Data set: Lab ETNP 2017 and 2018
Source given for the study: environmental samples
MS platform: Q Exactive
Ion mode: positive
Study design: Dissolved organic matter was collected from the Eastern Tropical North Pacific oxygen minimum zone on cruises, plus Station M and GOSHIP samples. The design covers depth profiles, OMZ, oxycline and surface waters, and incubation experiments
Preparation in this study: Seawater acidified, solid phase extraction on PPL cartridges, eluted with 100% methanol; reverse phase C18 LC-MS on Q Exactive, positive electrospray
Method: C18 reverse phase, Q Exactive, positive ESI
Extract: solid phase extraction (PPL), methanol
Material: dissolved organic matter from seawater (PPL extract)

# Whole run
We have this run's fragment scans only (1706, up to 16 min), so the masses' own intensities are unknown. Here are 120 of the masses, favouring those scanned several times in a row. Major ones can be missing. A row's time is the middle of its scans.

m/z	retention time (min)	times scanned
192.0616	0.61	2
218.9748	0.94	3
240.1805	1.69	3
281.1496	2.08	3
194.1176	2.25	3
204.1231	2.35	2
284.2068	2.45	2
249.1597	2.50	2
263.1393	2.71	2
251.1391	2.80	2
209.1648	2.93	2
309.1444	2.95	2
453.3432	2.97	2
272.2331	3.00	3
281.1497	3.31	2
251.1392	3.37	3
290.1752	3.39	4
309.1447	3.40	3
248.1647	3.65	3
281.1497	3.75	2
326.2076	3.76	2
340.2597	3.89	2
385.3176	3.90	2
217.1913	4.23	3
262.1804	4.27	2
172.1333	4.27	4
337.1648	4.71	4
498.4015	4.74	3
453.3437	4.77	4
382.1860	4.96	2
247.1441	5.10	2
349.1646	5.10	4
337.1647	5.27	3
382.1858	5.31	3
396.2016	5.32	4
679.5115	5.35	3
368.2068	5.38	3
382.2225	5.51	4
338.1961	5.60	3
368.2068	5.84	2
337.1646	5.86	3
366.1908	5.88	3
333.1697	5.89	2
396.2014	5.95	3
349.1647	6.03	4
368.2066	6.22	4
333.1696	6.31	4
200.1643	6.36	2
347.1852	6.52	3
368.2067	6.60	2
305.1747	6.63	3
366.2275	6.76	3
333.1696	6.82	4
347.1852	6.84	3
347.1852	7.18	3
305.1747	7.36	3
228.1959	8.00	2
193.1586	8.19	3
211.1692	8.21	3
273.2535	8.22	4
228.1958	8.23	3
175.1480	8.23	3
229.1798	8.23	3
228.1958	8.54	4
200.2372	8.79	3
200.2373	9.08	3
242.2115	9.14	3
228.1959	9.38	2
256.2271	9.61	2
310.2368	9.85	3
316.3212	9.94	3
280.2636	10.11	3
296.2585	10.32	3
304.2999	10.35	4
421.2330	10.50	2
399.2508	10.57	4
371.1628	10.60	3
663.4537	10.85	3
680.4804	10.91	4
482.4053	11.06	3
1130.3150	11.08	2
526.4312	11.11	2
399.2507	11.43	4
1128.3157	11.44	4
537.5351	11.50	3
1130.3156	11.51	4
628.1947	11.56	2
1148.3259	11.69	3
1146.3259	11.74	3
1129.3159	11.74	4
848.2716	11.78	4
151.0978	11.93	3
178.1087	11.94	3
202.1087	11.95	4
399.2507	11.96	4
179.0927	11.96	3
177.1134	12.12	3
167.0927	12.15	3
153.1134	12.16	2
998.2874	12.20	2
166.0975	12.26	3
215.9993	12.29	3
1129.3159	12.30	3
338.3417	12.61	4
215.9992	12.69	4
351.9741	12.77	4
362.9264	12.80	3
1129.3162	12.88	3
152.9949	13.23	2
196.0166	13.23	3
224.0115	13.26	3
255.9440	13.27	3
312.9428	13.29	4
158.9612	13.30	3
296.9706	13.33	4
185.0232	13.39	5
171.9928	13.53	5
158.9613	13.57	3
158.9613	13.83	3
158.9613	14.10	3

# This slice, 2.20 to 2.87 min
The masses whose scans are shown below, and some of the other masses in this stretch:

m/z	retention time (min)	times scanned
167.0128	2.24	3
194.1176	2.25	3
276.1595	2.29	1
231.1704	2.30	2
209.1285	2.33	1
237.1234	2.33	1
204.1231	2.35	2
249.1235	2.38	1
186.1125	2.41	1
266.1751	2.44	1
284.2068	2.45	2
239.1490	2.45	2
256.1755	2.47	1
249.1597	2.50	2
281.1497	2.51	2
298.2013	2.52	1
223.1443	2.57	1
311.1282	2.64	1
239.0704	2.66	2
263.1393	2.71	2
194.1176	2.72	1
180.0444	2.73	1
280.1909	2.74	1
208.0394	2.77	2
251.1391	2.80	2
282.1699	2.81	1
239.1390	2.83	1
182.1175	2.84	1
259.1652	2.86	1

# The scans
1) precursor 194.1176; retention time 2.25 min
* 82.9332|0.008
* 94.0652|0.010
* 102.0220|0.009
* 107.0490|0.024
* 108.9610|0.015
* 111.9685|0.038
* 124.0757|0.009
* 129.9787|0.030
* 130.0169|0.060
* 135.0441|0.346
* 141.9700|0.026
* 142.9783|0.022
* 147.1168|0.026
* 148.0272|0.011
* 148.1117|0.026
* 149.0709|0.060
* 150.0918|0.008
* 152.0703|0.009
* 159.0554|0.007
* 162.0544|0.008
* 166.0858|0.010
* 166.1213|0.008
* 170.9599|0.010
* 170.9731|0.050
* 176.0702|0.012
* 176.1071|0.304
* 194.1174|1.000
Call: Likely formula C11H15NO2 ([M+H]+, ion C11H16NO2+). A better scan would help confirm this. Confidence 0.81.
Assigned peaks: 107.0490: C7H7O+; 135.0441: C8H7O2+; 148.1117: C10H14N+; 176.1071: C11H14NO+; 194.1174: C11H16NO2+ (precursor)

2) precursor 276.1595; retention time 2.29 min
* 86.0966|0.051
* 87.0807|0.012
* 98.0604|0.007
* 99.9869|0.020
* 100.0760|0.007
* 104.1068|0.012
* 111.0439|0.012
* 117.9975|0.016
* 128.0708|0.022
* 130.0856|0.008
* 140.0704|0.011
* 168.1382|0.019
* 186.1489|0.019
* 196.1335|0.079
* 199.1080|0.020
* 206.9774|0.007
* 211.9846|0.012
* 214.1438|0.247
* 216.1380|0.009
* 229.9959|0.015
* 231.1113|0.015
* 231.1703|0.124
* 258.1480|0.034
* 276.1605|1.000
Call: Ion formula probably C16H22NO3+.

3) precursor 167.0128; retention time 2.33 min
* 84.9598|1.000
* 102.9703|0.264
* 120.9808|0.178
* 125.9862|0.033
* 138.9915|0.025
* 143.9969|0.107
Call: Likely inorganic or metal-containing ion. Confidence 0.80.

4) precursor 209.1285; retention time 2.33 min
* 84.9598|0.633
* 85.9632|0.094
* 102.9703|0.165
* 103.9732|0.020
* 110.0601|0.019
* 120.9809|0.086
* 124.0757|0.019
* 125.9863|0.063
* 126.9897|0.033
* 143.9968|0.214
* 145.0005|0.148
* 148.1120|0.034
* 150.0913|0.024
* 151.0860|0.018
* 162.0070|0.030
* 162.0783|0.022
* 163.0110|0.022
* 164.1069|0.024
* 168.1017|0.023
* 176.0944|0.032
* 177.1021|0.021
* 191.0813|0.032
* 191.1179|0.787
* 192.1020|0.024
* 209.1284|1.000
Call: Ion formula probably C11H17N2O2+.

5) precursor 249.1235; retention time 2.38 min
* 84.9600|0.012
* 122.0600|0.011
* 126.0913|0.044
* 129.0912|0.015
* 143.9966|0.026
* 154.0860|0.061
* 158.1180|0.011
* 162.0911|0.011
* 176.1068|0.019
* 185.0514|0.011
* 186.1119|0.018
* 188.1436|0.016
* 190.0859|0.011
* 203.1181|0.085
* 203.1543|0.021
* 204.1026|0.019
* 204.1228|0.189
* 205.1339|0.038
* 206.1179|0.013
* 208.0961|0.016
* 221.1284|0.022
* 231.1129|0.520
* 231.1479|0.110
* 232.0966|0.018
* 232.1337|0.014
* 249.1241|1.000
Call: Ion formula probably C13H17N2O3+. Confidence 0.60.
Assigned peaks: 126.0913: C7H12NO+; 154.0860: C8H12NO2+; 203.1181: C12H15N2O+; 205.1339: C12H17N2O+; 221.1284: C12H17N2O2+; 231.1129: C13H15N2O2+; 249.1241: C13H17N2O3+ (precursor)

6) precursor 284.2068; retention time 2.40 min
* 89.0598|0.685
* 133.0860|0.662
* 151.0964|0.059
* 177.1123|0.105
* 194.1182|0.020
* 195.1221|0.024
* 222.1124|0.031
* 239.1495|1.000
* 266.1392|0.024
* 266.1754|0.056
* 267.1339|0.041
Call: Tentatively 3,6,9,12,15-Pentaoxaheptadecan-1-ol, CCOCCOCCOCCOCCOCCO (C12H26O6, [M+NH4]+). Confidence 0.54.
Assigned peaks: 89.0598: C4H9O2+; 133.0860: C6H13O3+; 151.0964: C6H15O4+; 239.1495: C10H23O6+
Structure candidates for C12H26O6 [M+NH4]+, most likely first: 3,6,9,12,15-Pentaoxaheptadecan-1-ol, CCOCCOCCOCCOCCOCCO: 0.54; other: 0.46

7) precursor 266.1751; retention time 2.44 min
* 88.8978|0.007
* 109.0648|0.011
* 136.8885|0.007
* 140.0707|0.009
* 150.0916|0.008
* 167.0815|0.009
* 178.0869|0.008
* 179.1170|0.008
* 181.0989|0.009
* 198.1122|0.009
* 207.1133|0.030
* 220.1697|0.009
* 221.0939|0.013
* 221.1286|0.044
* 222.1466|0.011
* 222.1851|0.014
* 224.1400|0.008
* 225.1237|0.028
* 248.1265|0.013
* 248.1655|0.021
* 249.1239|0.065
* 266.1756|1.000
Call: The ion is C15H24NO3+.

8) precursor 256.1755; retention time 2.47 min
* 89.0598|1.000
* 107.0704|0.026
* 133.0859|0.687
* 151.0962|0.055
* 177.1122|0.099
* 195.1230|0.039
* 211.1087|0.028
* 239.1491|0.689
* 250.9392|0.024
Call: pentaethylene glycol, OCCOCCOCCOCCOCCO; C10H22O6, [M+NH4]+. No standard was run. Confidence 0.91.
Assigned peaks: 89.0598: C4H9O2+ (*CCOCCO); 133.0859: C6H13O3+ (*CCOCCOCCO); 151.0962: C6H15O4+ (*OCCOCCOCCO); 177.1122: C8H17O4+ (*CCOCCOCCOCCO); 239.1491: C10H23O6+
Structure candidates for C10H22O6 [M+NH4]+, most likely first: pentaethylene glycol, OCCOCCOCCOCCOCCO: 0.91; other: 0.09

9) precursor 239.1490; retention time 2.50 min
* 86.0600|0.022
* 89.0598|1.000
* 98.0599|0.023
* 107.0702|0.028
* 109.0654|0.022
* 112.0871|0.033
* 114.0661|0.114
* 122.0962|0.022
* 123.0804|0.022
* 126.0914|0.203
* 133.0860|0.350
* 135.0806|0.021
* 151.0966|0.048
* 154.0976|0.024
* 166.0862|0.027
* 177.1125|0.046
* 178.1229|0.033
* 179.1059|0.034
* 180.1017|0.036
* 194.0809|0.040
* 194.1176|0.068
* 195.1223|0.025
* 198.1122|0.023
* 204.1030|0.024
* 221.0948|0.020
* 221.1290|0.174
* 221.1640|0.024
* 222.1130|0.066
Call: Comes out with scan 8, and together they fit one molecule, C10H22O6, as [M+NH4]+ there and [M+H]+ here. Without that clue: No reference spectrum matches. Formula: undetermined. Small ions: 133.0860 C6H13O3+, 126.0914 C7H12NO+, 114.0661 C4H8N3O+, 89.0598 C4H9O2+. Possible markers: 133.0860 (polyethylene glycol unit), 89.0598 (polyethylene glycol unit).

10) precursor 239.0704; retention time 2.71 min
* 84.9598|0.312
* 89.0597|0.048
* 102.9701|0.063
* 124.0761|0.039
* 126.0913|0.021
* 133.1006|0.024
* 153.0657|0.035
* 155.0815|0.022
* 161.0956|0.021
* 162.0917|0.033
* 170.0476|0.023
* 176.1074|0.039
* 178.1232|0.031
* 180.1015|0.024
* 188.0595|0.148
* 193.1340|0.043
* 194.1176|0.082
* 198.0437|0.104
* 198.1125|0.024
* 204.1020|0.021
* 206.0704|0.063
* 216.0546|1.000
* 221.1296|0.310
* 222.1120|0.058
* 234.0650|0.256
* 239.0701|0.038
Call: Likely calcium adduct ion: CaC9H15N2O3+. Confidence 0.63.

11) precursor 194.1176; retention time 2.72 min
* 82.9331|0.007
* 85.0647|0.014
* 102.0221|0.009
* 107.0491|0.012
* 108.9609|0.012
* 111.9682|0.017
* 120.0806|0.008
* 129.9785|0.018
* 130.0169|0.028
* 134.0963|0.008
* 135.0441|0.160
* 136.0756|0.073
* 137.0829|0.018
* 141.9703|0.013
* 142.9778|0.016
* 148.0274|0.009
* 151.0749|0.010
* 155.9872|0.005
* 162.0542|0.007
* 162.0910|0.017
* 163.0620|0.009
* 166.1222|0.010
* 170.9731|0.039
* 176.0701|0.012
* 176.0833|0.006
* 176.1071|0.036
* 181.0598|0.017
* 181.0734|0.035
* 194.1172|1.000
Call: Likely formula C11H15NO2 ([M+H]+, ion C11H16NO2+). Confidence 0.87.
Assigned peaks: 85.0647: C5H9O+; 107.0491: C7H7O+; 120.0806: C8H10N+; 134.0963: C9H12N+; 135.0441: C8H7O2+; 136.0756: C8H10NO+; 137.0829: C8H11NO+•; 151.0749: C9H11O2+; 162.0910: C10H12NO+; 166.1222: C10H16NO+; 176.1071: C11H14NO+; 194.1172: C11H16NO2+ (precursor)

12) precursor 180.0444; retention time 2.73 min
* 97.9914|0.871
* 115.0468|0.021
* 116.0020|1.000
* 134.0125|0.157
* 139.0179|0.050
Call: Likely calcium adduct ion: CaC6H10N3O+. Confidence 0.90.

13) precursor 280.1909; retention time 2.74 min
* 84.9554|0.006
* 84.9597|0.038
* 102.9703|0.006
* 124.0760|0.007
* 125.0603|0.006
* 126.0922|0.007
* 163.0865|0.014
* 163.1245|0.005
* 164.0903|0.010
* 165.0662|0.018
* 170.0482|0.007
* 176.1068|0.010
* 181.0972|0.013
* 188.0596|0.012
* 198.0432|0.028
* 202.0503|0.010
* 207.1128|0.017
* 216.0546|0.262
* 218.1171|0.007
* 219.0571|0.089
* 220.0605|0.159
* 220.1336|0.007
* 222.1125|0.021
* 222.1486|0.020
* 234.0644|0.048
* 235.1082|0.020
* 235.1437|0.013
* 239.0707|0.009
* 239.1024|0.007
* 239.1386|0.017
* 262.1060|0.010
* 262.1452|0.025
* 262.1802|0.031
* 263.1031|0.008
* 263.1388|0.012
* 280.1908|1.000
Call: Ion formula probably C16H26NO3+.

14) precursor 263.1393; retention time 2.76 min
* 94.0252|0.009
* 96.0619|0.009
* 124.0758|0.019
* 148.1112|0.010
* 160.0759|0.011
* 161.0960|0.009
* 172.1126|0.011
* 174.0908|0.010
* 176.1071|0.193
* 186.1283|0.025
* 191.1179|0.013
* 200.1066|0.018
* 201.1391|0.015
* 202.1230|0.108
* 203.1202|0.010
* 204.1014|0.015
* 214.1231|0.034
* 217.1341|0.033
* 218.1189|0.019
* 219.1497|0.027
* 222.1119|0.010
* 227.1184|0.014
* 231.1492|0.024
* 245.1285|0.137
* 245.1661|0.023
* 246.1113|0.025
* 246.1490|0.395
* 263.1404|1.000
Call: The ion is C14H19N2O3+. Confidence 0.99.
Assigned peaks: 124.0758: C7H10NO+; 176.1071: C11H14NO+; 186.1283: C13H16N+; 200.1066: C13H14NO+; 202.1230: C13H16NO+; 217.1341: C13H17N2O+; 219.1497: C13H19N2O+; 245.1285: C14H17N2O2+; 263.1404: C14H19N2O3+ (precursor)

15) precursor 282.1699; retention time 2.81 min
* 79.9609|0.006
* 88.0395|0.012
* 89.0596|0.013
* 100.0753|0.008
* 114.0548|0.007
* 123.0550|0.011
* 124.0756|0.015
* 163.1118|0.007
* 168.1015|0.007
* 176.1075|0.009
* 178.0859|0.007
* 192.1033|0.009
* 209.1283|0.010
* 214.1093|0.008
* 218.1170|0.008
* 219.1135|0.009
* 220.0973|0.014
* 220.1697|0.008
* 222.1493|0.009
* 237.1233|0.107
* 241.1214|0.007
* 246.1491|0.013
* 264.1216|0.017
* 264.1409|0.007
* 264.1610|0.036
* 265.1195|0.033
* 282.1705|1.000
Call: Ion formula probably C15H24NO4+.

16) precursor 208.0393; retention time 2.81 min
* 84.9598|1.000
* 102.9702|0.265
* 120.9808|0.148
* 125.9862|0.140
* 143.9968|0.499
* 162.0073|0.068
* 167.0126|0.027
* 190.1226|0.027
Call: Likely calcium adduct ion: CaC7H10N3O2+. Confidence 0.80.

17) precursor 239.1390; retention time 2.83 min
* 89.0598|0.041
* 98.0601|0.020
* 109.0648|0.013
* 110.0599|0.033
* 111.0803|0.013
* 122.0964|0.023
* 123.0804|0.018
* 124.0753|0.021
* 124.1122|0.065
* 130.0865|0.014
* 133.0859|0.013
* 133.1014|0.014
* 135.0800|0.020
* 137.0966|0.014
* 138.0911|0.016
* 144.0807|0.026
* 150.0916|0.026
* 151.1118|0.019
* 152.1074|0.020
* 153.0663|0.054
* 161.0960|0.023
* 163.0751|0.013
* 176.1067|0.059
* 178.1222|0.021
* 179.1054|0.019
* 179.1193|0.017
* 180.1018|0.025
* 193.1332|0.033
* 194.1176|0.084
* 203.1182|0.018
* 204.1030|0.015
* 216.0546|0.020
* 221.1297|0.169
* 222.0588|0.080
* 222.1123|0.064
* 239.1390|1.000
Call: The ion is C12H19N2O3+. Confidence 0.99.
Assigned peaks: 98.0601: C5H8NO+; 109.0648: C7H9O+; 110.0599: C6H8NO+; 111.0803: C7H11O+; 122.0964: C8H12N+; 123.0804: C8H11O+; 124.0753: C7H10NO+; 124.1122: C8H14N+; 130.0865: C6H12NO2+; 133.1014: C10H13+; 135.0800: C9H11O+; 137.0966: C9H13O+; 138.0911: C8H12NO+; 144.0807: C10H10N+; 150.0916: C9H12NO+; 151.1118: C10H15O+; 152.1074: C9H14NO+; 153.0663: C7H9N2O2+; 161.0960: C11H13O+; 163.0751: C10H11O2+; 176.1067: C11H14NO+; 178.1222: C11H16NO+; 180.1018: C10H14NO2+; 193.1332: C11H17N2O+; 194.1176: C11H16NO2+; 203.1182: C12H15N2O+; 204.1030: C12H14NO2+; 222.1123: C12H16NO3+; 239.1390: C12H19N2O3+ (precursor)

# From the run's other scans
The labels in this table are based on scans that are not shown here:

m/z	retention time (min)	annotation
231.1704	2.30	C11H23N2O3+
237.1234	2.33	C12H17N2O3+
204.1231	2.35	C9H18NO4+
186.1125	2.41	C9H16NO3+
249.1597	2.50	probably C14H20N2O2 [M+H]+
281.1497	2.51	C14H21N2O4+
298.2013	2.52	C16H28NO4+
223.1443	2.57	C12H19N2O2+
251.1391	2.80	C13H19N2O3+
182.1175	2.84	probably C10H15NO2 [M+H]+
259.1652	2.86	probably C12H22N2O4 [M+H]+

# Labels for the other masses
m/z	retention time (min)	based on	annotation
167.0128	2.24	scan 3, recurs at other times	probably an inorganic or metal-containing ion (perhaps background, or a peak's tail)
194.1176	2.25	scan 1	probably C11H15NO2 [M+H]+
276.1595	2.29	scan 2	tentatively C16H22NO3+
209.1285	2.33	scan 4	tentatively C11H17N2O2+
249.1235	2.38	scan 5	tentatively C13H17N2O3+
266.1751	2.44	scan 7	probably C15H24NO3+
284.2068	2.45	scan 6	tentatively 3,6,9,12,15-Pentaoxaheptadecan-1-ol, C12H26O6 [M+NH4]+, usually a lab contaminant
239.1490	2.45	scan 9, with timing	probably [M+H]+ of the molecule that gives 256.1755 (pentaethylene glycol), usually a lab contaminant
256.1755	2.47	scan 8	pentaethylene glycol, C10H22O6 [M+NH4]+, usually a lab contaminant
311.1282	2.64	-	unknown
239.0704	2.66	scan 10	probably a calcium adduct ion
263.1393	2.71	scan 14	C14H19N2O3+
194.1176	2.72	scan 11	probably C11H15NO2 [M+H]+
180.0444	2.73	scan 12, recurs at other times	probably a calcium adduct ion (perhaps background, or a peak's tail)
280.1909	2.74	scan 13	tentatively C16H26NO3+
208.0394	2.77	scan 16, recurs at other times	probably a calcium adduct ion (perhaps background, or a peak's tail)
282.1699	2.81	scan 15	tentatively C15H24NO4+
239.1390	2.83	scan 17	C12H19N2O3+

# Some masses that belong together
- At 2.47 min, 2 masses probably come from one molecule, pentaethylene glycol (C10H22O6), usually a lab contaminant: 256.1755 [M+NH4]+ and 239.1490 [M+H]+.